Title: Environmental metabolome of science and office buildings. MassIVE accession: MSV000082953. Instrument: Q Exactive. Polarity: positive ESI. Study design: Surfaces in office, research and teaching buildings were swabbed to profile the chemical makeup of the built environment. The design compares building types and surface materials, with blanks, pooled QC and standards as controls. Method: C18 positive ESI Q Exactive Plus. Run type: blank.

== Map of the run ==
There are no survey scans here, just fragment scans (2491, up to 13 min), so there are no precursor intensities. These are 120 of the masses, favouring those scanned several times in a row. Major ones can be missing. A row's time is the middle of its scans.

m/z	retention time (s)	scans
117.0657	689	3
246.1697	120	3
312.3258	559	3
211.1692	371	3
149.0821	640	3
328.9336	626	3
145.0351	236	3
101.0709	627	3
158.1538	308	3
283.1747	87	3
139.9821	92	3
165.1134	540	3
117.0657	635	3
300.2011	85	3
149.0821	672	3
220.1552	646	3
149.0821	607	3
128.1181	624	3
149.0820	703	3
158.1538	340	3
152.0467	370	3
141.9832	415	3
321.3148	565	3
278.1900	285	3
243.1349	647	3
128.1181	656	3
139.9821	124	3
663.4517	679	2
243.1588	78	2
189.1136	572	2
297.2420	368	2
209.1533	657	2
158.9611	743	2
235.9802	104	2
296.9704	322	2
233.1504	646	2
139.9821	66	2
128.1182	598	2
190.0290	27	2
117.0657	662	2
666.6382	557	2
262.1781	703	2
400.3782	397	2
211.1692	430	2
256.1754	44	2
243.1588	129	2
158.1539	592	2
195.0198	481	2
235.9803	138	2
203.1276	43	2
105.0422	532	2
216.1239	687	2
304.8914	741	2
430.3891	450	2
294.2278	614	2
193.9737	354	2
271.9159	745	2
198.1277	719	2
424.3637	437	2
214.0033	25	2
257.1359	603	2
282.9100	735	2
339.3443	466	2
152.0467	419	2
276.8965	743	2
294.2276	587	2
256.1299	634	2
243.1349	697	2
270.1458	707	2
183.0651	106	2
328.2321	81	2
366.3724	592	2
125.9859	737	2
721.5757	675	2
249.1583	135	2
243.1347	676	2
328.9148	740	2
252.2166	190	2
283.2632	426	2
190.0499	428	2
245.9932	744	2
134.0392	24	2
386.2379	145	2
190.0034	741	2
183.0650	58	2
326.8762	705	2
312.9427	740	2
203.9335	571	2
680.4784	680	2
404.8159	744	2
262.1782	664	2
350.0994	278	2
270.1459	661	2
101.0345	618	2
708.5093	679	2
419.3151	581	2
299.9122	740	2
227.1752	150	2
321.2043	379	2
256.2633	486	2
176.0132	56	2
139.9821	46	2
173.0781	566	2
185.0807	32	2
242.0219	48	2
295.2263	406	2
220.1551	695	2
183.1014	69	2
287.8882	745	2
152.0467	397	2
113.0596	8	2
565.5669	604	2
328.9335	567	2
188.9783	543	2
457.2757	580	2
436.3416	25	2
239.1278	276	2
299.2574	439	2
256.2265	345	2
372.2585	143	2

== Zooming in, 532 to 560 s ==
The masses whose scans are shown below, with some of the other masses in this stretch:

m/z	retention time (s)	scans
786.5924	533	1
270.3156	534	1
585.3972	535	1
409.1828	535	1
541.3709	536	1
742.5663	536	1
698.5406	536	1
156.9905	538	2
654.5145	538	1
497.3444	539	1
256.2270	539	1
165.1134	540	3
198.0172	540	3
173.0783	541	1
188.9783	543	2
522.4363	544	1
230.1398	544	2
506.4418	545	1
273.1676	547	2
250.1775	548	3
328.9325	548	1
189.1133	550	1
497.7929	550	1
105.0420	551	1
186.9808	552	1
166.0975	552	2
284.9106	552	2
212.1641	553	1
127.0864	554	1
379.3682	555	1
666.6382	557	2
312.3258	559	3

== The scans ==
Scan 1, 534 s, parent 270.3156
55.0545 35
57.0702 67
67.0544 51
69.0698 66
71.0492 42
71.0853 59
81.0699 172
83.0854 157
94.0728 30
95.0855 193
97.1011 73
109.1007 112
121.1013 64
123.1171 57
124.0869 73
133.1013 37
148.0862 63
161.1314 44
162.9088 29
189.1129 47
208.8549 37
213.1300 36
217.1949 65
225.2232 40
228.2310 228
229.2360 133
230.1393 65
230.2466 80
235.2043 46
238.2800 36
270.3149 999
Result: Tentative composition C18H40N+. A better scan would help confirm this.

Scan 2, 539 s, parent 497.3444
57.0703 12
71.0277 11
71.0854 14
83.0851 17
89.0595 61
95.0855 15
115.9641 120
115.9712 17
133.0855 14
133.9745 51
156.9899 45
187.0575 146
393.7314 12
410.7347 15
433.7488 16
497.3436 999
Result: By mass alone: 133.0855 C6H13O3+, 95.0855 C7H11+, 89.0595 C4H9O2+, 83.0851 C6H11+, 71.0854 C5H11+.

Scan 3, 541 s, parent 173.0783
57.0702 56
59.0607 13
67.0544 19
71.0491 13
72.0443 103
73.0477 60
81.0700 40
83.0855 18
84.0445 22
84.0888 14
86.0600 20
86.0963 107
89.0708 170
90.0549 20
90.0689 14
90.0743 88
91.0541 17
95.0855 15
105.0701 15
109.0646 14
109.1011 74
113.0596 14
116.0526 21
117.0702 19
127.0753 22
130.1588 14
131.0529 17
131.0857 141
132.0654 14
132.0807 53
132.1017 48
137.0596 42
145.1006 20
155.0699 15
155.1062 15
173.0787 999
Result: By mass alone: 132.0654 C5H10NO3+, 57.0702 C4H9+.

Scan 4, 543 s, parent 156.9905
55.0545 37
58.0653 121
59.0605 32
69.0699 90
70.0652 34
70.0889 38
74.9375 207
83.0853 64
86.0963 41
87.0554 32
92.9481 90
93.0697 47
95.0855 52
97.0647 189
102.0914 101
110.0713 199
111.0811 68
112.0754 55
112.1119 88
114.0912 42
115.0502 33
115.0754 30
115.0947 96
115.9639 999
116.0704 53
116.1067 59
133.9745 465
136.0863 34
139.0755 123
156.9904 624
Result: Not annotated.

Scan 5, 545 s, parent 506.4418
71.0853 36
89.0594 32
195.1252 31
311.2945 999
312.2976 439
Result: Tentative composition C28H60NO6+. Some main peaks are unassigned, so the spectrum may be mixed.

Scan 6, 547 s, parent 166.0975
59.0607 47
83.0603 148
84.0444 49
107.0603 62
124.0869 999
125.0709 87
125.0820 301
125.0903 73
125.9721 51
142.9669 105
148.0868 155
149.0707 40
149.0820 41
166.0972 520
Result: Neutral losses: H2O to 148.0868, C2H2O to 124.0869. Assigned ions: 148.0868 C8H10N3+, 124.0869 C6H10N3+. C8H12N3O+; most likely C8H11N3O as [M+H]+. No structure assigned. (p = 0.88).
Chance of each structure for C8H11N3O [M+H]+:
  N-(2,5-dimethylpyrimidin-4-yl)acetamide, CC(=O)Nc1nc(C)ncc1C (in silico) (0.09)
  CC(=O)Nc1cnc(C)nc1C (in silico) (0.04)
  CC(=O)Nc1nc(C)cnc1C (in silico) (0.04)
  other (0.83)

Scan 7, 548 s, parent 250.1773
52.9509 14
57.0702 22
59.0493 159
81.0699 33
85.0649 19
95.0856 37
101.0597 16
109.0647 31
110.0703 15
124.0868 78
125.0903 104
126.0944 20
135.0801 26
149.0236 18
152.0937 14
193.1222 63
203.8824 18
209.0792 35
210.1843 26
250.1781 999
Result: Tentatively 13-aminotridec-8-enoic acid, NCCCCC=CCCCCCCC(=O)O or a related isomer (C13H25NO2, [M+Na]+). (p = 0.60) Likely class: Fatty Acyls. This ion alone may not settle the call.

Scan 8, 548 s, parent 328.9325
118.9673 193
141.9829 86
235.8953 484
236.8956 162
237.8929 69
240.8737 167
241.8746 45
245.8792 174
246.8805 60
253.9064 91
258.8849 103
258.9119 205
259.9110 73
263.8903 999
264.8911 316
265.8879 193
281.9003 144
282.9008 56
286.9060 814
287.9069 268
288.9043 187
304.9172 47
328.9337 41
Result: Likely inorganic or metal-containing ion. (p = 0.80)

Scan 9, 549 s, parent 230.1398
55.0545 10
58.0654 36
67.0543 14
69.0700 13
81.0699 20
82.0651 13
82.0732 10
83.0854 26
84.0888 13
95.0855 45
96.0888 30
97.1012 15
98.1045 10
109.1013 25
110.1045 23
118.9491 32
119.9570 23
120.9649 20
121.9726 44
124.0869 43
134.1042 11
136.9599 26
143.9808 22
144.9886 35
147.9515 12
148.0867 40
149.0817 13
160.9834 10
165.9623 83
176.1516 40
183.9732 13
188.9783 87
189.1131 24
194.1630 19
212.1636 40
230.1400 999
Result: Composition C12H16N5+; not identified further. A better scan would help confirm this.

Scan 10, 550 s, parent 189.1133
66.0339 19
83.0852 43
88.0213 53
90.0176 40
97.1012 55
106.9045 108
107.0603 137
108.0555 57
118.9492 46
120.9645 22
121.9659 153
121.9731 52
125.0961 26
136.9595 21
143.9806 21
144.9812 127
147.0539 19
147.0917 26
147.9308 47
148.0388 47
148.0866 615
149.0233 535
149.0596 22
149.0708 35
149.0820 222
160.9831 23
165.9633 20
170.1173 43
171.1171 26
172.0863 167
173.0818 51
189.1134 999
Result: Neutral losses: NH3 to 172.0863. Peaks explained: 173.0818 C9H9N4+, 172.0863 C10H10N3+, 149.0820 C7H9N4+, 148.0866 C8H10N3+, 108.0555 C5H6N3+, 107.0603 C6H7N2+. Tentative composition C10H13N4+. (p = 0.75)

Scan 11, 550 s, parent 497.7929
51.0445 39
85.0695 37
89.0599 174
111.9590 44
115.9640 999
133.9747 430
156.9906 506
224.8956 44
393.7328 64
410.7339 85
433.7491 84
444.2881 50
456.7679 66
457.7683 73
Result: Likely inorganic or metal-containing ion. (p = 0.65)

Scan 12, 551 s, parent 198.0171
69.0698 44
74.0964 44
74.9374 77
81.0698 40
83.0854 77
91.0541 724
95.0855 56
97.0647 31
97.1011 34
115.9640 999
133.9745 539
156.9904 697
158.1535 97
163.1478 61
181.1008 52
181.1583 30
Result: Unknown.

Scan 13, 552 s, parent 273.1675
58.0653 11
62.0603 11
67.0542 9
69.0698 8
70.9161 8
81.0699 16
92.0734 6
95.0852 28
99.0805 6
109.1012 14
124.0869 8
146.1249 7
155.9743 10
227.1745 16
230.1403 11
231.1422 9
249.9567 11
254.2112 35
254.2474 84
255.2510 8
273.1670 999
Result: Tentative composition C12H26NaO5+. May be an in-source fragment.

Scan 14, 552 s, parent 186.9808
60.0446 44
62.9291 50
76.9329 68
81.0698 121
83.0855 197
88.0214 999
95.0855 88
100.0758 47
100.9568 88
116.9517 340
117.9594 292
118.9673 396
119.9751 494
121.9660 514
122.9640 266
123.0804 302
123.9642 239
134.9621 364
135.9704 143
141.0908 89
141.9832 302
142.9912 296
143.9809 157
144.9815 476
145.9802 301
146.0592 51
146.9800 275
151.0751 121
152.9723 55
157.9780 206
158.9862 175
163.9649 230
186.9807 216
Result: Likely metal adduct ion. (p = 0.50)

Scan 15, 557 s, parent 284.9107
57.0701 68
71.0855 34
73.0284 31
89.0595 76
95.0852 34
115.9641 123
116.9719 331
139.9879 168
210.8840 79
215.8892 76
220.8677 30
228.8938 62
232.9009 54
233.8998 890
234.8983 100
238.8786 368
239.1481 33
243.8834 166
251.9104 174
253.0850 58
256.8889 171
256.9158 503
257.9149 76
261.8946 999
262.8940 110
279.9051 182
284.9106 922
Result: Likely inorganic or metal-containing ion. (p = 0.80)

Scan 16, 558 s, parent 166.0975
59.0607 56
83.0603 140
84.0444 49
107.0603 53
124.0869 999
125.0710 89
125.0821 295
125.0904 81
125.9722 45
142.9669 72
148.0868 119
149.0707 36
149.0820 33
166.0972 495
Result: Neutral losses: H2O to 148.0868, C2H2O to 124.0869. Assigned ions: 148.0868 C8H10N3+, 125.0710 C6H9N2O+, 124.0869 C6H10N3+, 107.0603 C6H7N2+, 83.0603 C4H7N2+, 59.0607 C2H7N2+. C8H12N3O+; most likely C8H11N3O as [M+H]+. No structure assigned. (p = 0.89).
Chance of each structure for C8H11N3O [M+H]+:
  N-(2,5-dimethylpyrimidin-4-yl)acetamide, CC(=O)Nc1nc(C)ncc1C (in silico) (0.09)
  CC(=O)Nc1cnc(C)nc1C (in silico) (0.04)
  CC(=O)Nc1nc(C)cnc1C (in silico) (0.04)
  other (0.83)

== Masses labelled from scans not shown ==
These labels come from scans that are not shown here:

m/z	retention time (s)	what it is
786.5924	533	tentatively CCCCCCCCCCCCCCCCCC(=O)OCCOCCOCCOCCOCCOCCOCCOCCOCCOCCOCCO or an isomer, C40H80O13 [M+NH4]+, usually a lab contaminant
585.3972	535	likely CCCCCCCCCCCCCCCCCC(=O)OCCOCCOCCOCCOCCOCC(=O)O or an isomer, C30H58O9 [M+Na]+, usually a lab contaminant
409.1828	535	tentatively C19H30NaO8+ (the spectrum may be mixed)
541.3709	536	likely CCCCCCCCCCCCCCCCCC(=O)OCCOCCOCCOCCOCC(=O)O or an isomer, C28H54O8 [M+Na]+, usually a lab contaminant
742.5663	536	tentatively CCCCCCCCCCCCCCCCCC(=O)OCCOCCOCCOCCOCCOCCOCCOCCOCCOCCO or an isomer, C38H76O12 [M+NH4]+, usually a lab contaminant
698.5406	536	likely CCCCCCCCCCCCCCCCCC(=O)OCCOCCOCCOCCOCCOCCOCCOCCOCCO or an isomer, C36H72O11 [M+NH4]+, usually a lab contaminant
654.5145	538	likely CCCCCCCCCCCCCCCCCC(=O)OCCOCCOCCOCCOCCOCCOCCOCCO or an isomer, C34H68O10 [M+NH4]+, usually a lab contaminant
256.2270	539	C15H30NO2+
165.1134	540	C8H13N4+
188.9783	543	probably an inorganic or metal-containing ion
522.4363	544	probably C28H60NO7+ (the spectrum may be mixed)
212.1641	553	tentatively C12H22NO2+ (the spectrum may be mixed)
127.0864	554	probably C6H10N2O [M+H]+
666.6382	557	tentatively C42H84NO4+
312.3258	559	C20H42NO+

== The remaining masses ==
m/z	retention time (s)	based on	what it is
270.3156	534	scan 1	tentatively C18H40N+
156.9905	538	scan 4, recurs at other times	unknown (perhaps background, or a peak's tail)
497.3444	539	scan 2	unknown
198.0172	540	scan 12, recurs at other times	unknown (perhaps background, or a peak's tail)
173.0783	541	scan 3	unknown
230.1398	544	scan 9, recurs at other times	probably C12H16N5+ (perhaps background, or a peak's tail)
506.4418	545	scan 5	tentatively C28H60NO6+ (the spectrum may be mixed)
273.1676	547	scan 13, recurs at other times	tentatively C12H26NaO5+ (perhaps background, or a peak's tail)
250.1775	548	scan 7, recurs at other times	tentatively 13-aminotridec-8-enoic acid or an isomer, C13H25NO2 [M+Na]+ (perhaps background, or a peak's tail)
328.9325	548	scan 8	probably an inorganic or metal-containing ion
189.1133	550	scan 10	tentatively C10H13N4+
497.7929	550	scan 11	probably an inorganic or metal-containing ion
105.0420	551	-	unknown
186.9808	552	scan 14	probably a metal adduct ion
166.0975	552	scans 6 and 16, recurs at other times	probably C8H11N3O [M+H]+ (perhaps background, or a peak's tail)
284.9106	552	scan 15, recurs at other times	probably an inorganic or metal-containing ion (perhaps background, or a peak's tail)
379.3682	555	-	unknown